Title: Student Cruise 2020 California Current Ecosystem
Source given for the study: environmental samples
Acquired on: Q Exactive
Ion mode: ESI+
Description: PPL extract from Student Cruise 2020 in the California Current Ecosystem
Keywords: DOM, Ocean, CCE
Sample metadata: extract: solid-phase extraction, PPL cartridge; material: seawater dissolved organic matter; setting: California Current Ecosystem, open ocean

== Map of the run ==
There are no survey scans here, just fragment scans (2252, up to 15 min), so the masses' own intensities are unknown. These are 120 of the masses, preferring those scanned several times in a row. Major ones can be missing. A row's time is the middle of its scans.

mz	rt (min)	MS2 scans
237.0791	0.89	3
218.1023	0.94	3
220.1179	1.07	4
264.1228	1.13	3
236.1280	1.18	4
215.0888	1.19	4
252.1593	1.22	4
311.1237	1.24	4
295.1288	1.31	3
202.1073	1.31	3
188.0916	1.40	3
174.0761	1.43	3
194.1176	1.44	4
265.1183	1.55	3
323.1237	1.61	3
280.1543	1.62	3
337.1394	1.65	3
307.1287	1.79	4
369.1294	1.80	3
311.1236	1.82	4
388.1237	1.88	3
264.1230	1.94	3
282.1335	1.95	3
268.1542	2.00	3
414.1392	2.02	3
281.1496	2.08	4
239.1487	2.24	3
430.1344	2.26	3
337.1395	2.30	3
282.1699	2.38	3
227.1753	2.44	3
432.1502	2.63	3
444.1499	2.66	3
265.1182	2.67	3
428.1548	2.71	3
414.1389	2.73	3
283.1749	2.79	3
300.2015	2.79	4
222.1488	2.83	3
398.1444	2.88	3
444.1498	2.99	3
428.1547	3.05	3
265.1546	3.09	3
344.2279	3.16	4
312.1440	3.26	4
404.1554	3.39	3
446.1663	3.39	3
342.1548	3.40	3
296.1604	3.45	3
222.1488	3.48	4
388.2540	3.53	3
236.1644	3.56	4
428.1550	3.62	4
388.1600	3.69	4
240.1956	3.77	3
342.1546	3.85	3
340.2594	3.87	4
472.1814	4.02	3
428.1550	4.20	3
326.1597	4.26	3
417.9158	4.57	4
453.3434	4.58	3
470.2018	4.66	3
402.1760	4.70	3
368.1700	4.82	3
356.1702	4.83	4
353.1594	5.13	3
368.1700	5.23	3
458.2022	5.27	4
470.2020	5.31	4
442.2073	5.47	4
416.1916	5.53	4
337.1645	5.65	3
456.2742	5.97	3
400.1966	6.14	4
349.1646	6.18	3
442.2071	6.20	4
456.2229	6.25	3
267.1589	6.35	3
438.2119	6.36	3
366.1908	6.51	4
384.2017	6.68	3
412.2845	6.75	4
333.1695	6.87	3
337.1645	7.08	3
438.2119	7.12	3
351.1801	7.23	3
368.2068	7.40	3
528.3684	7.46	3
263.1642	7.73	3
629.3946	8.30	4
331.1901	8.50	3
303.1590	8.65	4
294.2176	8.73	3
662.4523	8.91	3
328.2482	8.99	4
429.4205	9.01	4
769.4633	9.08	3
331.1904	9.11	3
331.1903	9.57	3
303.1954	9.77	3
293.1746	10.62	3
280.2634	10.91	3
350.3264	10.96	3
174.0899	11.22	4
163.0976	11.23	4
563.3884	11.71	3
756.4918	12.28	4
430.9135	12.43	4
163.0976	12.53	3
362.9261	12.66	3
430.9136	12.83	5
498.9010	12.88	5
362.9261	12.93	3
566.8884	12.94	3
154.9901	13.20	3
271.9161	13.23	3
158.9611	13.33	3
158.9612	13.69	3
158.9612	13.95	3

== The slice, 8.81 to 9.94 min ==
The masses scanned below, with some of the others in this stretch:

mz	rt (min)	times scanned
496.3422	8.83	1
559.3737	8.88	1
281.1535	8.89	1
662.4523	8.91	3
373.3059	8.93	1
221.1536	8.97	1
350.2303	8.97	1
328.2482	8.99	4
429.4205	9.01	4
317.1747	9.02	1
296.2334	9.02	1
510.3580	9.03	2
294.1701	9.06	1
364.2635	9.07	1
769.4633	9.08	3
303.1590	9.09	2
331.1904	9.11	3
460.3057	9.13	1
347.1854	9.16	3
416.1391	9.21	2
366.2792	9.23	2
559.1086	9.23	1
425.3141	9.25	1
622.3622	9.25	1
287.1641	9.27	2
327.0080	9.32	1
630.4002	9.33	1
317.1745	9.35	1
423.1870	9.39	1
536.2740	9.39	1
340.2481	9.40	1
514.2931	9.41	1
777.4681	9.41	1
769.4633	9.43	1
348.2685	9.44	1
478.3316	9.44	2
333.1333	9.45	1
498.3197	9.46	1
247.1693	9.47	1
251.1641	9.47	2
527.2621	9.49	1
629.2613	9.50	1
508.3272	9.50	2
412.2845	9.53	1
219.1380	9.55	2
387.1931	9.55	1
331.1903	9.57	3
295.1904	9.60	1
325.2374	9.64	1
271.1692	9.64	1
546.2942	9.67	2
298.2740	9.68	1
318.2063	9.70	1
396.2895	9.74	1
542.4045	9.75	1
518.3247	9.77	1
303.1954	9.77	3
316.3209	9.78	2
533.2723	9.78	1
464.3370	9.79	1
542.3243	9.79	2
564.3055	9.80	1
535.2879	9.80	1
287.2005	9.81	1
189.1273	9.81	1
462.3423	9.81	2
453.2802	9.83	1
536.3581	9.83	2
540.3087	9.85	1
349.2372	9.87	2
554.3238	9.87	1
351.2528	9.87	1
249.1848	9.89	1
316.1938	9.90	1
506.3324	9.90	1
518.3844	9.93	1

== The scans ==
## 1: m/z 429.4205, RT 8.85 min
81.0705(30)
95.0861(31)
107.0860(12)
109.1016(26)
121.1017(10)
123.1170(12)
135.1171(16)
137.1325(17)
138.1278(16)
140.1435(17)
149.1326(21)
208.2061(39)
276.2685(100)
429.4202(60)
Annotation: [M+H]+ of C29H52N2; a weak lead is CC(C)=CCNCCCCN(CC=C(C)C)CC1C(C)=CCC2C(C)(C)CCCC12C or something close to it.
Structure candidates for C29H52N2 [M+H]+, most likely first:
CC(C)=CCNCCCCN(CC=C(C)C)CC1C(C)=CCC2C(C)(C)CCCC12C (0.19)
CC(C)=CCCC(C)=CCCC(C)=CCNCCCCNCC=C(C)CCC=C(C)C (in silico) (0.10)
something else (0.71)
Peak formulas, by exact mass:
81.0705 = C6H9+
95.0861 = C7H11+
107.0860 = C8H11+
109.1016 = C8H13+
121.1017 = C9H13+
123.1170 = C9H15+
135.1171 = C10H15+
137.1325 = C10H17+
138.1278 = C9H16N+
140.1435 = C9H18N+
149.1326 = C11H17+
208.2061 = C14H26N+
276.2685 = C19H34N+
429.4202 = C29H53N2+ precursor

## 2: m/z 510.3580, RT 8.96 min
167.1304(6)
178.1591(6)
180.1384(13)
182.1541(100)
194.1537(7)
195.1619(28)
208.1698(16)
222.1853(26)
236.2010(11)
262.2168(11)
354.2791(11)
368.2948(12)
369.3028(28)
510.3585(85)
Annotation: Best ion formula, uncertain: C32H48NO4+.
Peak formulas, by exact mass:
178.1591 = C12H20N+
180.1384 = C11H18NO+
182.1541 = C11H20NO+
194.1537 = C12H20NO+
208.1698 = C13H22NO+
222.1853 = C14H24NO+
236.2010 = C15H26NO+
262.2168 = C17H28NO+
354.2791 = C24H36NO+
368.2948 = C25H38NO+
369.3028 = C25H39NO+•
510.3585 = C32H48NO4+ precursor

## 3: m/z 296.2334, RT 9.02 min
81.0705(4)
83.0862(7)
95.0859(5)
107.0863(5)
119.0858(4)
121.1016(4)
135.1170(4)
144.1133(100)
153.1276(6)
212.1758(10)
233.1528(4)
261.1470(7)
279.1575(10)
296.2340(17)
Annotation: Composition C16H30N3O2+; not identified further.
Peak formulas, by exact mass:
83.0862 = C6H11+
95.0859 = C7H11+
107.0863 = C8H11+
119.0858 = C9H11+
144.1133 = C6H14N3O+
153.1276 = C10H17O+
212.1758 = C11H22N3O+ (loss of C5H8O)
296.2340 = C16H30N3O2+ precursor

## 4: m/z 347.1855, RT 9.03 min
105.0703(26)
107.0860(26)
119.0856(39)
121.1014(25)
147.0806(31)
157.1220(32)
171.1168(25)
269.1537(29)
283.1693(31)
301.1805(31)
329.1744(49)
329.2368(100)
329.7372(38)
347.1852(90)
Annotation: Composition C20H27O5+; not identified further.
Peak formulas, by exact mass:
105.0703 = C8H9+
107.0860 = C8H11+
119.0856 = C9H11+
121.1014 = C9H13+
147.0806 = C10H11O+
157.1220 = C9H17O2+
171.1168 = C13H15+
269.1537 = C18H21O2+ (loss of C2H6O3)
283.1693 = C19H23O2+ (loss of CH2O2 + H2O)
301.1805 = C19H25O3+ (loss of CH2O2)
329.1744 = C20H25O4+ (loss of H2O)
347.1852 = C20H27O5+ precursor

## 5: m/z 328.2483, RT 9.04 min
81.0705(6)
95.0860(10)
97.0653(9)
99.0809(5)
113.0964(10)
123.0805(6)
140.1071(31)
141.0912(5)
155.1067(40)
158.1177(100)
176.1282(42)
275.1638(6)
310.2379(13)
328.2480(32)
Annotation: Likely CC(C)CC1NC(=O)CCCCCCCC(C)OC(=O)CC1O or a close isomer (C18H33NO4, [M+H]+).
Peak formulas, by exact mass:
81.0705 = C6H9+
95.0860 = C7H11+
97.0653 = C6H9O+
99.0809 = C6H11O+
113.0964 = C7H13O+
123.0805 = C8H11O+
140.1071 = C8H14NO+
141.0912 = C8H13O2+
155.1067 = C9H15O2+
158.1177 = C8H16NO2+
176.1282 = C8H18NO3+
310.2379 = C18H32NO3+ (loss of H2O)
328.2480 = C18H34NO4+ precursor

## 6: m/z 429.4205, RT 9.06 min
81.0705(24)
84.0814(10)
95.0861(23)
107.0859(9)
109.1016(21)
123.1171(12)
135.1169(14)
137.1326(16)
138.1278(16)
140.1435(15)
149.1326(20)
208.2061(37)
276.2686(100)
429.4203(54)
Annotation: [M+H]+ of C29H52N2; a weak lead is CC(C)=CCNCCCCN(CC=C(C)C)CC1C(C)=CCC2C(C)(C)CCCC12C or something close to it.
Structure candidates for C29H52N2 [M+H]+, most likely first:
CC(C)=CCNCCCCN(CC=C(C)C)CC1C(C)=CCC2C(C)(C)CCCC12C (0.19)
CC(C)=CCCC(C)=CCCC(C)=CCNCCCCNCC=C(C)CCC=C(C)C (in silico) (0.10)
something else (0.71)
Peak formulas, by exact mass:
81.0705 = C6H9+
84.0814 = C5H10N+
95.0861 = C7H11+
107.0859 = C8H11+
109.1016 = C8H13+
123.1171 = C9H15+
135.1169 = C10H15+
137.1326 = C10H17+
138.1278 = C9H16N+
140.1435 = C9H18N+
149.1326 = C11H17+
208.2061 = C14H26N+
276.2686 = C19H34N+
429.4203 = C29H53N2+ precursor

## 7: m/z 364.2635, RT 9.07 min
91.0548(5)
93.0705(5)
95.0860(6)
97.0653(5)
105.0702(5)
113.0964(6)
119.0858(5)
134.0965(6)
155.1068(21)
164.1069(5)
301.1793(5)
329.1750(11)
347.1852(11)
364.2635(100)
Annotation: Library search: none. Formula: undetermined. Low-mass fragments fit 155.1068 C9H15O2+, 134.0965 C9H12N+, 119.0858 C9H11+, 113.0964 C7H13O+, 105.0702 C8H9+, 97.0653 C6H9O+, 95.0860 C7H11+, 93.0705 C7H9+, 91.0548 C7H7+.

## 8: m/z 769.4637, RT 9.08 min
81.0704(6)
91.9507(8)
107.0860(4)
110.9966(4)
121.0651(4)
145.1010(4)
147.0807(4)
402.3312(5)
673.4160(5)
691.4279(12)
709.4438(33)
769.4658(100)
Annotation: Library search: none. Formula: undetermined. Precursor loses C2H4O2 to 709.4438. Low-mass fragments fit 145.1010 C11H13+, 121.0651 C8H9O+, 107.0860 C8H11+, 81.0704 C6H9+.

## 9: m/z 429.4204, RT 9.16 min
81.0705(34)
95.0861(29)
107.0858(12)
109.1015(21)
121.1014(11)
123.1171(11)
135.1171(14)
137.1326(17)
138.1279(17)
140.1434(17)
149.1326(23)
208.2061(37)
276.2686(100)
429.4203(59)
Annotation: [M+H]+ of C29H52N2; a weak lead is CC(C)=CCNCCCCN(CC=C(C)C)CC1C(C)=CCC2C(C)(C)CCCC12C or something close to it.
Structure candidates for C29H52N2 [M+H]+, most likely first:
CC(C)=CCNCCCCN(CC=C(C)C)CC1C(C)=CCC2C(C)(C)CCCC12C (0.19)
CC(C)=CCCC(C)=CCCC(C)=CCNCCCCNCC=C(C)CCC=C(C)C (in silico) (0.10)
something else (0.71)
Peak formulas, by exact mass:
81.0705 = C6H9+
95.0861 = C7H11+
107.0858 = C8H11+
109.1015 = C8H13+
121.1014 = C9H13+
123.1171 = C9H15+
135.1171 = C10H15+
137.1326 = C10H17+
138.1279 = C9H16N+
140.1434 = C9H18N+
149.1326 = C11H17+
208.2061 = C14H26N+
276.2686 = C19H34N+
429.4203 = C29H53N2+ precursor

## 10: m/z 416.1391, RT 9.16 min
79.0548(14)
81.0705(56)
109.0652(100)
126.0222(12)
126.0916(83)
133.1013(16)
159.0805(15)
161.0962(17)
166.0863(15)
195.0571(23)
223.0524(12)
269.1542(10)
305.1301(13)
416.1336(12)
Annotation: Best ion formula, uncertain: C20H28Cl2NO4+.
Peak formulas, by exact mass:
79.0548 = C6H7+
81.0705 = C6H9+
109.0652 = C7H9O+
126.0916 = C7H12NO+
133.1013 = C10H13+
159.0805 = C11H11O+
161.0962 = C11H13O+
166.0863 = C9H12NO2+
195.0571 = C11H12ClO+
223.0524 = C12H12ClO2+
269.1542 = C18H21O2+
305.1301 = C18H22ClO2+

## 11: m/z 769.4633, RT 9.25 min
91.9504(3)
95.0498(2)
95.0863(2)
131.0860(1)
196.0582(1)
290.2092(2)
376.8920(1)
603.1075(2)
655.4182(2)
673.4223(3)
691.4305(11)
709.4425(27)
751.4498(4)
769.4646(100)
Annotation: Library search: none. Formula: undetermined. Precursor loses C2H4O2 to 709.4425. Low-mass fragments fit 131.0860 C10H11+, 95.0863 C7H11+, 95.0498 C6H7O+.

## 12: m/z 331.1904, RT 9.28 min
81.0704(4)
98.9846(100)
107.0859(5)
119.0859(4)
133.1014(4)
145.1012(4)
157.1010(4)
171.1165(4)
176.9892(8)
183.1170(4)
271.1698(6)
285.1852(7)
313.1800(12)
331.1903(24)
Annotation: Composition C20H27O4+; not identified further. Some main peaks are unassigned, so the spectrum may be mixed.

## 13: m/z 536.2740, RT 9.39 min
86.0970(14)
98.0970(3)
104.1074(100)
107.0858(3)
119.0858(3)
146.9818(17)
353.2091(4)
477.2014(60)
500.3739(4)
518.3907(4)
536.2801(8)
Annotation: Tentatively the lipid LPC 18:5 (C26H44NO7P, [M+Na]+).
Peak formulas, by exact mass:
86.0970 = C5H12N+
104.1074 = C5H14NO+
146.9818 = C2H5NaO4P+
477.2014 = C23H35NaO7P+ (loss of C3H9N)
536.2801 = C26H44NNaO7P+ precursor

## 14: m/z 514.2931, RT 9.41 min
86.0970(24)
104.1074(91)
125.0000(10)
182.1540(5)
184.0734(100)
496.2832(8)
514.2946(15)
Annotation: Appears at about the same time as scan 13, and the two masses fit one molecule, C26H44NO7P, as [M+Na]+ there and [M+H]+ here. LPC 18:5, C26H44NO7P, [M+H]+; lysophosphatidylcholine by its class-specific fragments. The chain is known only by its carbons and double bonds.
Peak formulas, by exact mass:
86.0970 = C5H12N+
104.1074 = C5H14NO+
125.0000 = C2H6O4P+
182.1540 = C11H20NO+
184.0734 = C5H15NO4P+
496.2832 = C26H43NO6P+ (loss of H2O)
514.2946 = C26H45NO7P+ precursor

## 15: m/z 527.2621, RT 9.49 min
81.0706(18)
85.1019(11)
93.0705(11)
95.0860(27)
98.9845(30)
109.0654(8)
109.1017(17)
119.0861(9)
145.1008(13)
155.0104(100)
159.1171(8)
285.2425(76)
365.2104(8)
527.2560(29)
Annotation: Probably LPI 14:0, C23H45O12P, as [M+H-H2O]+.
Peak formulas, by exact mass:
81.0706 = C6H9+
85.1019 = C6H13+
93.0705 = C7H9+
95.0860 = C7H11+
98.9845 = H4O4P+
109.0654 = C7H9O+
109.1017 = C8H13+
119.0861 = C9H11+
145.1008 = C11H13+
155.0104 = C3H8O5P+
159.1171 = C12H15+
285.2425 = C17H33O3+
365.2104 = C17H34O6P+

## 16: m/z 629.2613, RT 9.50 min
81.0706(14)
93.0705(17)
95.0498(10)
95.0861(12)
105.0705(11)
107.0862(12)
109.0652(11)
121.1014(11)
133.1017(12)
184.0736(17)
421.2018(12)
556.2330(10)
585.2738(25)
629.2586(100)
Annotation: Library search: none. Tentative formulas, best first: C34H37N4O8+, score 0.11. Precursor loses CO2 to 585.2738. Low-mass fragments fit 133.1017 C10H13+, 121.1014 C9H13+, 109.0652 C7H9O+, 107.0862 C8H11+, 105.0705 C8H9+, 95.0861 C7H11+, 95.0498 C6H7O+, 93.0705 C7H9+, 81.0706 C6H9+.

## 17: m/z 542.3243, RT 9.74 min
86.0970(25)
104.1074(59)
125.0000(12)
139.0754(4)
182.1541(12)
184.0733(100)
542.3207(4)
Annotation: Lipid: LPC 20:5 (C28H48NO7P, [M+H]+). The chain is known only by its carbons and double bonds.
Peak formulas, by exact mass:
86.0970 = C5H12N+
104.1074 = C5H14NO+
125.0000 = C2H6O4P+
139.0754 = C8H11O2+
182.1541 = C11H20NO+
184.0733 = C5H15NO4P+
542.3207 = C28H49NO7P+ precursor

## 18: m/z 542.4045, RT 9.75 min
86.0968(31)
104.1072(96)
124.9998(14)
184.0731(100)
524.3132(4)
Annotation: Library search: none. Formula: undetermined. Low-mass fragments fit 104.1072 C5H14NO+, 86.0968 C5H12N+.

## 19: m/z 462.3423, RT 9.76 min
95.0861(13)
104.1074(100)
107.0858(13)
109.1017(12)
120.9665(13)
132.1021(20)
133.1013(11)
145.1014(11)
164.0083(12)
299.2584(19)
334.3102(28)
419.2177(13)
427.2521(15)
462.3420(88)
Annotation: [M+H]+ of C24H47NO7; a weak lead is LDGCC 14:0, CCCCCCCCCCCCCC(=O)OCC(O)COC(OCC[N+](C)(C)C)C(=O)[O-] or something close to it.
Structure candidates for C24H47NO7 [M+H]+, most likely first:
LDGCC 14:0, CCCCCCCCCCCCCC(=O)OCC(O)COC(OCC[N+](C)(C)C)C(=O)[O-] (0.10)
something else (0.90)
Peak formulas, by exact mass:
95.0861 = C7H11+
104.1074 = C5H14NO+
107.0858 = C8H11+
109.1017 = C8H13+
132.1021 = C6H14NO2+
133.1013 = C10H13+
145.1014 = C11H13+
299.2584 = C18H35O3+
334.3102 = C22H40NO+
462.3420 = C24H48NO7+ precursor

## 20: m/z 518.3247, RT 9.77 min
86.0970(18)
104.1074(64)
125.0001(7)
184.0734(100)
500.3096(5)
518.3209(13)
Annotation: Fragments are those of a lysophosphatidylcholine. Mass fits LPC 18:3, C26H48NO7P, as [M+H]+.
Peak formulas, by exact mass:
86.0970 = C5H12N+
104.1074 = C5H14NO+
125.0001 = C2H6O4P+
184.0734 = C5H15NO4P+
518.3209 = C26H49NO7P+ precursor

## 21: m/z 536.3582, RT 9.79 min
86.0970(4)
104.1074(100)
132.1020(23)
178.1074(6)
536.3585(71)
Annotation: Best ion formula, uncertain: C30H50NO7+. A better scan would help confirm this.
Peak formulas, by exact mass:
86.0970 = C5H12N+
104.1074 = C5H14NO+
132.1020 = C6H14NO2+
178.1074 = C7H16NO4+
536.3585 = C30H50NO7+ precursor

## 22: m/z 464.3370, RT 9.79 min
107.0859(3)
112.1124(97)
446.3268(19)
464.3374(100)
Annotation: Best ion formula, uncertain: C27H46NO5+. Class: Steroids and steroid derivatives.
Peak formulas, by exact mass:
112.1124 = C7H14N+
446.3268 = C27H44NO4+ (loss of H2O)
464.3374 = C27H46NO5+ precursor

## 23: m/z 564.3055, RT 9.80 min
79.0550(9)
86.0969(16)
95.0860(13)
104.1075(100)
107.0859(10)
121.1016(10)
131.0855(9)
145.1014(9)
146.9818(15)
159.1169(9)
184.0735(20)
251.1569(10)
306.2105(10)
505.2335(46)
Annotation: Comes out with scan 17, and the two masses fit one molecule, C28H48NO7P, as [M+H]+ there and [M+Na]+ here. Tentatively the lipid LPC 20:5 (C28H48NO7P, [M+Na]+).
Peak formulas, by exact mass:
79.0550 = C6H7+
86.0969 = C5H12N+
95.0860 = C7H11+
104.1075 = C5H14NO+
107.0859 = C8H11+
121.1016 = C9H13+
131.0855 = C10H11+
145.1014 = C11H13+
146.9818 = C2H5NaO4P+
159.1169 = C12H15+
505.2335 = C25H39NaO7P+ (loss of C3H9N)

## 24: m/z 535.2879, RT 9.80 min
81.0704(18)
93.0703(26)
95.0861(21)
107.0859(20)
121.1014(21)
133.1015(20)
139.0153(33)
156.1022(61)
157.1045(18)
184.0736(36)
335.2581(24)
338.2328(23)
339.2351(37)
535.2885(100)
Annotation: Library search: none. Formula: undetermined. Low-mass fragments fit 156.1022 C8H14NO2+, 133.1015 C10H13+, 121.1014 C9H13+, 107.0859 C8H11+, 95.0861 C7H11+, 93.0703 C7H9+, 81.0704 C6H9+.

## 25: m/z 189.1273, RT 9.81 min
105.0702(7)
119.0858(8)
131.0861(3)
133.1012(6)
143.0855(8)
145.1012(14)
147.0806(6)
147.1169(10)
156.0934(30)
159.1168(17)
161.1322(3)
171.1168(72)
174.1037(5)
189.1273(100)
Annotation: Composition C13H17O+; not identified further.
Peak formulas, by exact mass:
105.0702 = C8H9+ (loss of C5H8O)
119.0858 = C9H11+ (loss of C4H6O)
131.0861 = C10H11+ (loss of C3H6O)
133.1012 = C10H13+ (loss of C3H4O)
143.0855 = C11H11+ (loss of C2H6O)
145.1012 = C11H13+ (loss of C2H4O)
147.0806 = C10H11O+ (loss of C3H6)
147.1169 = C11H15+ (loss of C2H2O)
156.0934 = C12H12+•
159.1168 = C12H15+ (loss of CH2O)
161.1322 = C12H17+ (loss of CO)
171.1168 = C13H15+ (loss of H2O)
189.1273 = C13H17O+ precursor

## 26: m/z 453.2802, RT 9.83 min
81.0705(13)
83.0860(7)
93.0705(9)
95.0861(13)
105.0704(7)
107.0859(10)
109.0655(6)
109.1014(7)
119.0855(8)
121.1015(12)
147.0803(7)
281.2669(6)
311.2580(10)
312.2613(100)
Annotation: Composition C21H43NO7P+; not identified further. The selected precursor is its M+1 isotope peak.

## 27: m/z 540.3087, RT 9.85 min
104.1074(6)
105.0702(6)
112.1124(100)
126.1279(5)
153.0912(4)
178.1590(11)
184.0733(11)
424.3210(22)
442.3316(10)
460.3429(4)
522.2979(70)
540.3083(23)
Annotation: Elutes with scan 20, and the two masses fit one molecule, C26H48NO7P, as [M+H]+ there and [M+Na]+ here. From this scan alone: Best formula C28H46NO7P as [M+H]+; not identified further.
Peak formulas, by exact mass:
104.1074 = C5H14NO+
105.0702 = C8H9+
112.1124 = C7H14N+
126.1279 = C8H16N+
178.1590 = C12H20N+
184.0733 = C5H15NO4P+
442.3316 = C28H44NO3+ (loss of H3PO4)
460.3429 = C28H46NO4+ (loss of HPO3)
522.2979 = C28H45NO6P+ (loss of H2O)
540.3083 = C28H47NO7P+ precursor

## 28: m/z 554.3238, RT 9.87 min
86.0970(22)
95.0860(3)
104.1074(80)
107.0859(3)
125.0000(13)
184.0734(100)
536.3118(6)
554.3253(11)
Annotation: LPC 21:6, C29H48NO7P, [M+H]+; lysophosphatidylcholine by its class-specific fragments.
Peak formulas, by exact mass:
86.0970 = C5H12N+
104.1074 = C5H14NO+
125.0000 = C2H6O4P+
184.0734 = C5H15NO4P+
554.3253 = C29H49NO7P+ precursor

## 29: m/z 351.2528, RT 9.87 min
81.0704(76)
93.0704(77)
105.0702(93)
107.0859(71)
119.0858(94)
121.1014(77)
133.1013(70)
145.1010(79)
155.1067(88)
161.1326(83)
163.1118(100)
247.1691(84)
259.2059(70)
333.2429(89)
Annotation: Ion C21H35O4+, likely [M+H]+ of C21H34O4; structure open.
Peak formulas, by exact mass:
81.0704 = C6H9+
93.0704 = C7H9+
105.0702 = C8H9+
107.0859 = C8H11+
119.0858 = C9H11+
121.1014 = C9H13+
133.1013 = C10H13+
145.1010 = C11H13+
155.1067 = C9H15O2+
161.1326 = C12H17+
163.1118 = C11H15O+
247.1691 = C16H23O2+
259.2059 = C18H27O+ (loss of C3H8O3)
333.2429 = C21H33O3+ (loss of H2O)

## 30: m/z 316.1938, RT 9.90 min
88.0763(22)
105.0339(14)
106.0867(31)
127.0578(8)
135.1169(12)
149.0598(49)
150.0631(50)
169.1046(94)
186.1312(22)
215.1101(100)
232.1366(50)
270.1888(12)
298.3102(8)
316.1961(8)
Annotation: Composition C16H30NO3S+; not identified further.
Peak formulas, by exact mass:
88.0763 = C4H10NO+
105.0339 = C7H5O+
106.0867 = C4H12NO2+
127.0578 = C7H11S+
135.1169 = C10H15+
149.0598 = C9H9O2+
169.1046 = C10H17S+
186.1312 = C10H20NS+
215.1101 = C11H19O2S+
232.1366 = C11H22NO2S+ (loss of C5H8O)
270.1888 = C15H28NOS+ (loss of CH2O2)
316.1961 = C16H30NO3S+ precursor

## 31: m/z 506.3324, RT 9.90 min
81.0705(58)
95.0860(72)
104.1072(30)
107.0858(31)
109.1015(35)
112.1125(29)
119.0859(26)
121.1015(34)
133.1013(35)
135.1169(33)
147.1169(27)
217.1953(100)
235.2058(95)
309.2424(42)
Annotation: Best ion formula, uncertain: C25H48NO9+.
Peak formulas, by exact mass:
81.0705 = C6H9+
95.0860 = C7H11+
107.0858 = C8H11+
109.1015 = C8H13+
119.0859 = C9H11+
121.1015 = C9H13+
133.1013 = C10H13+
135.1169 = C10H15+
147.1169 = C11H15+
217.1953 = C16H25+
235.2058 = C16H27O+
309.2424 = C19H33O3+

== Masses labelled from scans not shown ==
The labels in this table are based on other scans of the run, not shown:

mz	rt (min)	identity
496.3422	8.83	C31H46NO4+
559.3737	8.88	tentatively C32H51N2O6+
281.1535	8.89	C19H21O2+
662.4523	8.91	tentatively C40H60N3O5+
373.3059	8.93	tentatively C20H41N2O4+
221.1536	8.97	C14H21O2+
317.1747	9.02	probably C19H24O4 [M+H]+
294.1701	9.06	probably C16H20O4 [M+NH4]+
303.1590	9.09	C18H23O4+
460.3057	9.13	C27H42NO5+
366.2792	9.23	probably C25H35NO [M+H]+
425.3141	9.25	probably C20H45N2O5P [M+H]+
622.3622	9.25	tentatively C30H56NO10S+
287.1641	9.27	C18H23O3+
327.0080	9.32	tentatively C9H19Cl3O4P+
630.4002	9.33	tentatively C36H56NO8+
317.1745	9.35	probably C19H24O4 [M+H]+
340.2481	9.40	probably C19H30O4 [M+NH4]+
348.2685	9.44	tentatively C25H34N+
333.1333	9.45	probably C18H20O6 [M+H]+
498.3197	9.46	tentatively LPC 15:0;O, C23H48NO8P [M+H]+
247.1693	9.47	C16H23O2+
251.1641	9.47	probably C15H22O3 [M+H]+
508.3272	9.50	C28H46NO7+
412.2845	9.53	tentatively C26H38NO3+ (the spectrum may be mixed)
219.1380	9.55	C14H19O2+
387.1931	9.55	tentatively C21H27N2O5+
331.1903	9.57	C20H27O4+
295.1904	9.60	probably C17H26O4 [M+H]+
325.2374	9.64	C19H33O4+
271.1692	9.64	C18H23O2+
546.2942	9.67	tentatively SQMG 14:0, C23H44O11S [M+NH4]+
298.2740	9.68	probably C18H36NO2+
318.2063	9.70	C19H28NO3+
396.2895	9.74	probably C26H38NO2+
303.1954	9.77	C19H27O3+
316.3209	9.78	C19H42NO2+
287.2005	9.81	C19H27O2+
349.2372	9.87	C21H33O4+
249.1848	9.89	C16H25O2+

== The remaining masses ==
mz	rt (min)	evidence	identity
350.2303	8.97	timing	probably [M+Na]+ of the molecule that gives 328.2482 (likely CC(C)CC1NC(=O)CCCCCCCC(C)OC(=O)CC1O or an isomer)
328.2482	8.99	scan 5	likely CC(C)CC1NC(=O)CCCCCCCC(C)OC(=O)CC1O or an isomer, C18H33NO4 [M+H]+
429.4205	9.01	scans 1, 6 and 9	tentatively CC(C)=CCNCCCCN(CC=C(C)C)CC1C(C)=CCC2C(C)(C)CCCC12C or an isomer, C29H52N2 [M+H]+
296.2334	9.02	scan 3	C16H30N3O2+
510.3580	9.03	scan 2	tentatively C32H48NO4+
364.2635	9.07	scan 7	not assigned
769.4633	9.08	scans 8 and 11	not assigned
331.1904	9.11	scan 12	probably C20H27O4+ (the spectrum may be mixed)
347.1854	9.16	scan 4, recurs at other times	C20H27O5+ (perhaps background, or a peak's tail)
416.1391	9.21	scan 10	tentatively C20H28Cl2NO4+
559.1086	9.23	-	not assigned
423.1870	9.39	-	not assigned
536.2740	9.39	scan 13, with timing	probably [M+Na]+ of the molecule that gives 514.2931 (LPC 18:5)
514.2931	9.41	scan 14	LPC 18:5, C26H44NO7P [M+H]+
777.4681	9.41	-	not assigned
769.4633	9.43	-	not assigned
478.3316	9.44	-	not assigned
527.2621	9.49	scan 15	likely LPI 14:0, C23H45O12P [M+H-H2O]+
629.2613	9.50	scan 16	not assigned
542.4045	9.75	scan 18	not assigned
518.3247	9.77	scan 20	LPC 18:3, C26H48NO7P [M+H]+
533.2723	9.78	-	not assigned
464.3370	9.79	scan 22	tentatively C27H46NO5+
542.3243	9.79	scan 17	LPC 20:5, C28H48NO7P [M+H]+
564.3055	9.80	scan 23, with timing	probably [M+Na]+ of the molecule that gives 542.3243 (LPC 20:5)
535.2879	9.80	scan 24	not assigned
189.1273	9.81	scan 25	C13H17O+
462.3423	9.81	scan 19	tentatively LDGCC 14:0 or an isomer, C24H47NO7 [M+H]+
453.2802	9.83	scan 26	perhaps an isotope peak of C21H43NO7P+
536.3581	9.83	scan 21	tentatively C30H50NO7+
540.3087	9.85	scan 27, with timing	probably C28H46NO7P [M+H]+, though it may just be [M+Na]+ of the molecule that gives 518.3247 (LPC 18:3)
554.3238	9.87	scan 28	LPC 21:6, C29H48NO7P [M+H]+
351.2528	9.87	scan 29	probably C21H34O4 [M+H]+
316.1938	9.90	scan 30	C16H30NO3S+
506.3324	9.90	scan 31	tentatively C25H48NO9+
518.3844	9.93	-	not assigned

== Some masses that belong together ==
- At 8.99 min, 2 masses probably come from one molecule, likely CC(C)CC1NC(=O)CCCCCCCC(C)OC(=O)CC1O or an isomer (C18H33NO4): 328.2482 [M+H]+ and 350.2303 [M+Na]+.
- At 9.41 min, 2 masses probably come from one molecule, LPC 18:5 (C26H44NO7P): 514.2931 [M+H]+ and 536.2740 [M+Na]+.
- At 9.79 min, 2 masses probably come from one molecule, LPC 20:5 (C28H48NO7P): 542.3243 [M+H]+ and 564.3055 [M+Na]+.